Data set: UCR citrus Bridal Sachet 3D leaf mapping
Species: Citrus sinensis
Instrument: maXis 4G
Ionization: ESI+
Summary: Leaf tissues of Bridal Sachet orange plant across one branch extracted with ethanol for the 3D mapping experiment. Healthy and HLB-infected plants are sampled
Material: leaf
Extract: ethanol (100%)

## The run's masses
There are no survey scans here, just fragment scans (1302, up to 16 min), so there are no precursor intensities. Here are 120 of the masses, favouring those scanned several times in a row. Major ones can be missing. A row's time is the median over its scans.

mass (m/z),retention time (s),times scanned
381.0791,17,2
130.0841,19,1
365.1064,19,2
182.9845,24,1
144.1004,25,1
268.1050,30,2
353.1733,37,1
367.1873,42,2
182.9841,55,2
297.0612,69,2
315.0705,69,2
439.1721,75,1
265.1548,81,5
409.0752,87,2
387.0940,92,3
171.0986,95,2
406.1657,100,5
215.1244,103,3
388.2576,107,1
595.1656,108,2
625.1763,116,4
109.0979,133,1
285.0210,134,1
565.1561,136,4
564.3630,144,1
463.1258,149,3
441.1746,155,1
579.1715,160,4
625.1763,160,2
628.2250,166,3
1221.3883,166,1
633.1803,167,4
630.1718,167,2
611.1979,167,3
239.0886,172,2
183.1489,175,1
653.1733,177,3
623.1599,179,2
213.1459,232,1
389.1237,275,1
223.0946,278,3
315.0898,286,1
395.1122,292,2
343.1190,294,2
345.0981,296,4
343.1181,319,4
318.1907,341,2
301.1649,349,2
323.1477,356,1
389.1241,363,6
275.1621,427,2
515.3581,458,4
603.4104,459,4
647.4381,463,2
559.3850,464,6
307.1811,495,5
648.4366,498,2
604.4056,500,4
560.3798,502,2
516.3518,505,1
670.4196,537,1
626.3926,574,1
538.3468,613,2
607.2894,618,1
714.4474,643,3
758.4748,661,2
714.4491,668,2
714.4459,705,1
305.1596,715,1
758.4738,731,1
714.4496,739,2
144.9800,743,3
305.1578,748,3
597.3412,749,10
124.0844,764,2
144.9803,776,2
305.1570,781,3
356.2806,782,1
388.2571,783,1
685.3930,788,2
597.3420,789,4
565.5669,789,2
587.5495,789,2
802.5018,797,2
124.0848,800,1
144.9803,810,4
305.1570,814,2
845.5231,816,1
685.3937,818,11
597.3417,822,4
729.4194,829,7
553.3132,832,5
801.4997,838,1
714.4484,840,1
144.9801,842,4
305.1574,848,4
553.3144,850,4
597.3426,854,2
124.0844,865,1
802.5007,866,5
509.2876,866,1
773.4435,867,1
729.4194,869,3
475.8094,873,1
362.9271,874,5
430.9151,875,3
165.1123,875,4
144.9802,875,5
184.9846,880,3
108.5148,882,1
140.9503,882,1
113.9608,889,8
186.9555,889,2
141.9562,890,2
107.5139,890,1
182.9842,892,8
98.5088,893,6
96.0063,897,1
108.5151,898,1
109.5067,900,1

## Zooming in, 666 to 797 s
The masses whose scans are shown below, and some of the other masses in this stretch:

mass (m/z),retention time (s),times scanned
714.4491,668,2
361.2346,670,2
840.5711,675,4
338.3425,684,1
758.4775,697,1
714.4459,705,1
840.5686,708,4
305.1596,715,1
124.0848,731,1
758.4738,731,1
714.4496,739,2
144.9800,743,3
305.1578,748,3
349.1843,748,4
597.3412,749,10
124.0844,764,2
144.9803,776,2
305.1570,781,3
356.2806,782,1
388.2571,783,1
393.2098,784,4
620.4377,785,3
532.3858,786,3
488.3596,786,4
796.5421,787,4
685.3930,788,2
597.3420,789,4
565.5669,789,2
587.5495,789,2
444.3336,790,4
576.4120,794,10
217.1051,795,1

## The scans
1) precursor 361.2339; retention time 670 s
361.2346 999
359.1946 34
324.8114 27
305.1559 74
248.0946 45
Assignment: Tentative composition C22H33O4+. This scan alone may not settle the call.

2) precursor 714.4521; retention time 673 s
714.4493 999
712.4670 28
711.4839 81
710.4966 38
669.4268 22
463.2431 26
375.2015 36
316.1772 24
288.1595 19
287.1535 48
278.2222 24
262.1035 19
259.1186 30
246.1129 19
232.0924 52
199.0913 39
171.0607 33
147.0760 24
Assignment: Losses from the precursor: CH3NO to 669.4268.

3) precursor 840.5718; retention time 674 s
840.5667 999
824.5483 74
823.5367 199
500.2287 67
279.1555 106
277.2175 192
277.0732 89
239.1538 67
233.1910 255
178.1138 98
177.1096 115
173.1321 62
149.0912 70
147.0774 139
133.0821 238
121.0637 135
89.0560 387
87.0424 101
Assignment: Tentative composition C42H82NO15+. This scan alone may not settle the call. (p = 0.78).
Structure candidates for C42H78O15 [M+NH4]+, most likely first:
- CCCCCCCCc1ccc(OCCOCCOCCOCCOCCOCCOCCOCCOCCOCCOCCOCCOCCOCCO)cc1 10%
- Triton X-100.14, CC(C)(C)CC(C)(C)c1ccc(OCCOCCOCCOCCOCCOCCOCCOCCOCCOCCOCCOCCOCCOCCO)cc1 5%
- none of these 85%
Peak assignments:
- 87.0424 C4H7O2+
- 173.1321 C13H17+
- 277.2175 C18H29O2+
- 279.1555 C16H23O4+
- 500.2287 C20H38NO13+
- 823.5367 C42H79O15+ (loss of NH3)
- 840.5667 precursor

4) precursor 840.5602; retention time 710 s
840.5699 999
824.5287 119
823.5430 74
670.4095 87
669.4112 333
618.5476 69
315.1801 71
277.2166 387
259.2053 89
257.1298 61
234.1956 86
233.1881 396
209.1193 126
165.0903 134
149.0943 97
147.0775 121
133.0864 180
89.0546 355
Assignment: Tentative composition C42H82NO15+. This scan alone may not settle the call. (p = 0.87).
Peak assignments:
- 149.0943 C10H13O+
- 257.1298 C20H17+
- 259.2053 C18H27O+
- 277.2166 C18H29O2+
- 315.1801 C16H27O6+
- 618.5476 C39H72NO4+
- 823.5430 C42H79O15+ (loss of NH3)
- 824.5287 C41H78NO15+ (loss of CH4)
- 840.5699 precursor

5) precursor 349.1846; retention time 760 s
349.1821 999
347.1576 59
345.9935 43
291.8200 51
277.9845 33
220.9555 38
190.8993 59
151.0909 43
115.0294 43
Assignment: Tentative composition C18H23F2N4O+. This scan alone may not settle the call.

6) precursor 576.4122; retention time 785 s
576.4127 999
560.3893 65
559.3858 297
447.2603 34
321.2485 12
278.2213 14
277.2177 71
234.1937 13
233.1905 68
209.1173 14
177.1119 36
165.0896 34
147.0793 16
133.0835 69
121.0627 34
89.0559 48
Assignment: [M+NH4]+ of C30H54O9, probably Anapoe-X-114, CC(C)(C)CC(C)(C)c1ccc(OCCOCCOCCOCCOCCOCCOCCOCCO)cc1. (p = 0.75). Likely class: Benzene and substituted derivatives.
Structure candidates for C30H54O9 [M+NH4]+, most likely first:
- Anapoe-X-114, CC(C)(C)CC(C)(C)c1ccc(OCCOCCOCCOCCOCCOCCOCCOCCO)cc1 75%
- CCCCCCCCc1ccc(OCCOCCOCCOCCOCCOCCOCCOCCO)cc1 4%
- none of these 21%
Peak assignments:
- 147.0793 C10H11O+
- 177.1119 C8H17O4+ from *CCOCCOCCOCCO
- 209.1173 C12H17O3+
- 277.2177 C18H29O2+ from *CCOCCOc1ccc(C(C)(C)CC(C)(C)C)cc1
- 447.2603 C22H39O9+ from *c1ccc(OCCOCCOCCOCCOCCOCCOCCOCCO)cc1
- 559.3858 C30H55O9+ (loss of NH3)
- 576.4127 precursor

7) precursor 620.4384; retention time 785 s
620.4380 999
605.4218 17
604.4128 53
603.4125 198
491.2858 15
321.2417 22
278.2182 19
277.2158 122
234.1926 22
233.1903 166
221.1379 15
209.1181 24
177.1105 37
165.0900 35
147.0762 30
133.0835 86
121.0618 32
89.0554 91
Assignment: Tentatively Igepal CA, CC(C)(C)CC(C)(C)c1ccc(OCCOCCOCCOCCOCCOCCOCCOCCOCCO)cc1 (C32H58O10, [M+NH4]+). (p = 0.59). Likely class: Benzene and substituted derivatives.
Structure candidates for C32H58O10 [M+NH4]+, most likely first:
- Igepal CA, CC(C)(C)CC(C)(C)c1ccc(OCCOCCOCCOCCOCCOCCOCCOCCOCCO)cc1 59%
- CCCCCCCCc1ccc(OCCOCCOCCOCCOCCOCCOCCOCCOCCO)cc1 13%
- none of these 28%
Peak assignments:
- 177.1105 C8H17O4+
- 209.1181 C12H17O3+
- 221.1379 C10H21O5+
- 277.2158 C18H29O2+
- 321.2417 C20H33O3+
- 491.2858 C24H43O10+
- 603.4125 C32H59O10+ (loss of NH3)
- 620.4380 precursor

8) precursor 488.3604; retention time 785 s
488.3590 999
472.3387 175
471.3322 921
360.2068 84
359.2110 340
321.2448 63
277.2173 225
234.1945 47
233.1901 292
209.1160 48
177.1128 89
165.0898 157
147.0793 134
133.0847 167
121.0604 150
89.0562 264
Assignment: [M+NH4]+ of C26H46O7, probably CC(C)(C)CC(C)(C)c1ccc(OCCOCCOCCOCCOCCOCCO)cc1. (p = 0.76). Likely class: Benzene and substituted derivatives.
Structure candidates for C26H46O7 [M+NH4]+, most likely first:
- CC(C)(C)CC(C)(C)c1ccc(OCCOCCOCCOCCOCCOCCO)cc1 76%
- none of these 24%
Peak assignments:
- 147.0793 C10H11O+
- 209.1160 C12H17O3+
- 471.3322 C26H47O7+ (loss of NH3)
- 488.3590 precursor

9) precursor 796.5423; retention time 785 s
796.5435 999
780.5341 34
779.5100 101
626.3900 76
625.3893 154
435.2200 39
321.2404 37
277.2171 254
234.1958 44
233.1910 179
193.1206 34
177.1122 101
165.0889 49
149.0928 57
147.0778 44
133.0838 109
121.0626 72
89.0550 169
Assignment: Tentatively Triton X-100.13, CC(C)(C)CC(C)(C)c1ccc(OCCOCCOCCOCCOCCOCCOCCOCCOCCOCCOCCOCCOCCO)cc1 (C40H74O14, [M+NH4]+). (p = 0.51).
Structure candidates for C40H74O14 [M+NH4]+, most likely first:
- Triton X-100.13, CC(C)(C)CC(C)(C)c1ccc(OCCOCCOCCOCCOCCOCCOCCOCCOCCOCCOCCOCCOCCO)cc1 51%
- CCCCCCCCc1ccc(OCCOCCOCCOCCOCCOCCOCCOCCOCCOCCOCCOCCOCCO)cc1 10%
- none of these 39%
Peak assignments:
- 177.1122 C8H17O4+
- 193.1206 C12H17O2+
- 277.2171 C18H29O2+
- 321.2404 C20H33O3+
- 435.2200 C20H35O10+
- 779.5100 C40H75O14+ (loss of NH3)
- 796.5435 precursor

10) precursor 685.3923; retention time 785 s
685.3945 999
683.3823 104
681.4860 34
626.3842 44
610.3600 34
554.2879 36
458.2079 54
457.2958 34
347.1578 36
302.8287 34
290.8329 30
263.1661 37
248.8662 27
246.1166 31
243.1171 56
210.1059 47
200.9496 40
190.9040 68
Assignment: The ion is C34H62KO11+. Another ion of the same compound would help confirm this.

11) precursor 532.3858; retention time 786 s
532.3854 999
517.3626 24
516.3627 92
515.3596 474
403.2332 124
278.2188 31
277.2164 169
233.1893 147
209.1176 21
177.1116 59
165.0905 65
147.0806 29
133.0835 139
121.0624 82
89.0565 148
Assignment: [M+NH4]+ of C28H50O8, probably CC(C)(C)CC(C)(C)c1ccc(OCCOCCOCCOCCOCCOCCOCCO)cc1. (p = 0.76). Likely class: Benzene and substituted derivatives.
Structure candidates for C28H50O8 [M+NH4]+, most likely first:
- CC(C)(C)CC(C)(C)c1ccc(OCCOCCOCCOCCOCCOCCOCCO)cc1 76%
- CCCCCC(C)(C)c1ccc(OCCOCCOCCOCCOCCOCCOCCO)cc1 4%
- none of these 20%
Peak assignments:
- 147.0806 C10H11O+
- 209.1176 C12H17O3+
- 277.2164 C18H29O2+ from *CCOCCOc1ccc(C(C)(C)CC(C)(C)C)cc1
- 403.2332 C20H35O8+ from *c1ccc(OCCOCCOCCOCCOCCOCCOCCO)cc1
- 515.3596 C28H51O8+ (loss of NH3)
- 532.3854 precursor

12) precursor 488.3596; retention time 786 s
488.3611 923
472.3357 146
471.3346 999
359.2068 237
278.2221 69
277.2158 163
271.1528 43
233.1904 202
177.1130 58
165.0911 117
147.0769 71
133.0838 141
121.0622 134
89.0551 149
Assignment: The ion is C26H50NO7+. This scan alone may not settle the call.

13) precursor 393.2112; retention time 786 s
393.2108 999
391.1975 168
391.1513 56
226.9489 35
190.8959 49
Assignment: The ion is C16H34NaO9+. Another ion of the same compound would help confirm this.

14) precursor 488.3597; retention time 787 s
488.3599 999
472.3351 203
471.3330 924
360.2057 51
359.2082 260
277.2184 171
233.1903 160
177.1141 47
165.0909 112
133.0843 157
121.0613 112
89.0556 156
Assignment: [M+NH4]+ of C26H46O7, probably CC(C)(C)CC(C)(C)c1ccc(OCCOCCOCCOCCOCCOCCO)cc1. (p = 0.76). Likely class: Benzene and substituted derivatives.
Structure candidates for C26H46O7 [M+NH4]+, most likely first:
- CC(C)(C)CC(C)(C)c1ccc(OCCOCCOCCOCCOCCOCCO)cc1 76%
- none of these 24%
Peak assignments:
- 359.2082 C18H31O7+ from *c1ccc(OCCOCCOCCOCCOCCOCCO)cc1
- 471.3330 C26H47O7+ (loss of NH3)
- 488.3599 precursor

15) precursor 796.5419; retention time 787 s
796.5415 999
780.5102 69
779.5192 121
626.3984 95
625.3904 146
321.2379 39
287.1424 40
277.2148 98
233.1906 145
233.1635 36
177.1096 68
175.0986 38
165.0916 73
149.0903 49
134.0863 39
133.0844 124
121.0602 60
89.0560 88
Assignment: The ion is C40H78NO14+. This scan alone may not settle the call.

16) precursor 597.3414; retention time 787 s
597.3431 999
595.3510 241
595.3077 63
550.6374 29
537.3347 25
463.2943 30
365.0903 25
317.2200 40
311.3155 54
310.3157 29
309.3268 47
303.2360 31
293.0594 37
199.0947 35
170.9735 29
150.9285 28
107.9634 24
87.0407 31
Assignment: The ion is C30H54KO9+. Another ion of the same compound would help confirm this.

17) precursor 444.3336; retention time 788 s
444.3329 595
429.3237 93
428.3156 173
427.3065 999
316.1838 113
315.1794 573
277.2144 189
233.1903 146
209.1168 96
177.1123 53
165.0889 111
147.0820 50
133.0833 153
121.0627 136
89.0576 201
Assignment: [M+NH4]+ of C24H42O6, probably CC(C)(C)CC(C)(C)c1ccc(OCCOCCOCCOCCOCCO)cc1. (p = 0.73). Likely class: Benzene and substituted derivatives.
Structure candidates for C24H42O6 [M+NH4]+, most likely first:
- CC(C)(C)CC(C)(C)c1ccc(OCCOCCOCCOCCOCCO)cc1 73%
- CCCCCC(C)(C)c1ccc(OCCOCCOCCOCCOCCO)cc1 5%
- none of these 22%
Peak assignments:
- 209.1168 C12H17O3+
- 315.1794 C16H27O6+ from *c1ccc(OCCOCCOCCOCCOCCO)cc1
- 427.3065 C24H43O6+ (loss of NH3)
- 444.3329 precursor

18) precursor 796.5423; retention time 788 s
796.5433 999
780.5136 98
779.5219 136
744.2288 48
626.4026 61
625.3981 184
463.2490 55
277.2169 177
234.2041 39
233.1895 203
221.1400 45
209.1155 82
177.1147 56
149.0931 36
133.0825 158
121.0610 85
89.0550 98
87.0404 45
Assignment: Tentative composition C40H78NO14+. (p = 0.56).
Peak assignments:
- 209.1155 C12H17O3+
- 234.2041 C12H28NO3+
- 277.2169 C18H29O2+
- 463.2490 C22H39O10+
- 780.5136 C39H74NO14+ (loss of CH4)
- 796.5433 precursor

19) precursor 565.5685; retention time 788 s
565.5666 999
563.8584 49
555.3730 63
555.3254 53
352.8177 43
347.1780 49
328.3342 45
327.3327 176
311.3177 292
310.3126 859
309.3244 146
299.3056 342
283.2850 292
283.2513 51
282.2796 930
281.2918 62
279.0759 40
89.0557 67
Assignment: [M+H]+ of C36H72N2O2; probably N-[2-(hexadecanoylamino)ethyl]octadecanamide, CCCCCCCCCCCCCCCCCC(=O)NCCNC(=O)CCCCCCCCCCCCCCC or a near isomer. (p = 0.77). Likely class: Fatty Acyls.
Peak assignments:
- 281.2918 C18H37N2+
- 282.2796 C18H36NO+
- 299.3056 C18H39N2O+
- 309.3244 C20H41N2+
- 327.3327 C20H43N2O+
- 565.5666 precursor

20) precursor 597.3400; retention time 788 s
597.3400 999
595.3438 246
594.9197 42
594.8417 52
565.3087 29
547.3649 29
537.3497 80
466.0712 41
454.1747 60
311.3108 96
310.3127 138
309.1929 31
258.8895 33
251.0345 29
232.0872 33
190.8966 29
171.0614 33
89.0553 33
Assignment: The ion is C30H54KO9+. Another ion of the same compound would help confirm this.

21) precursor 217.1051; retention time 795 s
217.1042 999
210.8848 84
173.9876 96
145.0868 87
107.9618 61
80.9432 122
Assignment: Likely inorganic or metal-containing ion. This scan alone may not settle the call. (p = 0.78)

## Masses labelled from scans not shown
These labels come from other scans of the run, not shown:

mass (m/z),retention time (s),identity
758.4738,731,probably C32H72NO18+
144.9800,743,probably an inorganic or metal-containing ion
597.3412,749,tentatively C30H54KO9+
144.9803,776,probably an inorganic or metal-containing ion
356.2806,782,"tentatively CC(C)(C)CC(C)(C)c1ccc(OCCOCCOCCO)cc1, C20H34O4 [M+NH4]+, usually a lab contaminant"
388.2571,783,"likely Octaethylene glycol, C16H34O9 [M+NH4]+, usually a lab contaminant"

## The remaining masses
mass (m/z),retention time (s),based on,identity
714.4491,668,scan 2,unlabelled
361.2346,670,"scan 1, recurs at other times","tentatively C22H33O4+ (perhaps background, or a peak's tail)"
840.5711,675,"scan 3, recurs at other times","tentatively C42H82NO15+ (perhaps background, or a peak's tail)"
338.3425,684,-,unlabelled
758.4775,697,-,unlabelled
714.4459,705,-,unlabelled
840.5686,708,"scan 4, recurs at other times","tentatively C42H82NO15+ (perhaps background, or a peak's tail)"
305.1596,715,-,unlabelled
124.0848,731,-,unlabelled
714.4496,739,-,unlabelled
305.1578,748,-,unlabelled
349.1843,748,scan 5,tentatively C18H23F2N4O+
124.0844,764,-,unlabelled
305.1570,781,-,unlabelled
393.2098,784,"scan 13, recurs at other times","probably C16H34NaO9+ (perhaps background, or a peak's tail)"
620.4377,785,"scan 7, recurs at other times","tentatively Igepal CA, C32H58O10 [M+NH4]+, usually a lab contaminant (perhaps background, or a peak's tail)"
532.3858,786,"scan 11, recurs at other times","likely CC(C)(C)CC(C)(C)c1ccc(OCCOCCOCCOCCOCCOCCOCCO)cc1, C28H50O8 [M+NH4]+, usually a lab contaminant (perhaps background, or a peak's tail)"
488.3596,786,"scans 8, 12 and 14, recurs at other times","likely CC(C)(C)CC(C)(C)c1ccc(OCCOCCOCCOCCOCCOCCO)cc1, C26H46O7 [M+NH4]+, usually a lab contaminant (perhaps background, or a peak's tail)"
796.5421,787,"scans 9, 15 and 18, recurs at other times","tentatively Triton X-100.13, C40H74O14 [M+NH4]+, usually a lab contaminant (perhaps background, or a peak's tail)"
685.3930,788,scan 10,probably C34H62KO11+
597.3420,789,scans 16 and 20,probably C30H54KO9+
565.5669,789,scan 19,"likely N-[2-(hexadecanoylamino)ethyl]octadecanamide or an isomer, C36H72N2O2 [M+H]+, usually a lab contaminant"
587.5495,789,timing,"probably [M+Na]+ of the molecule that gives 565.5669 (likely N-[2-(hexadecanoylamino)ethyl]octadecanamide or an isomer), usually a lab contaminant"
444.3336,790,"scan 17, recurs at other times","likely CC(C)(C)CC(C)(C)c1ccc(OCCOCCOCCOCCOCCO)cc1, C24H42O6 [M+NH4]+, usually a lab contaminant (perhaps background, or a peak's tail)"
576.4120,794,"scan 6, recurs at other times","likely Anapoe-X-114, C30H54O9 [M+NH4]+, usually a lab contaminant (perhaps background, or a peak's tail)"
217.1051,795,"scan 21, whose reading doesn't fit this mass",unlabelled

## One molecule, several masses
- At 789 s, 2 masses probably come from one molecule, likely N-[2-(hexadecanoylamino)ethyl]octadecanamide or an isomer (C36H72N2O2), usually a lab contaminant: 565.5669 [M+H]+ and 587.5495 [M+Na]+.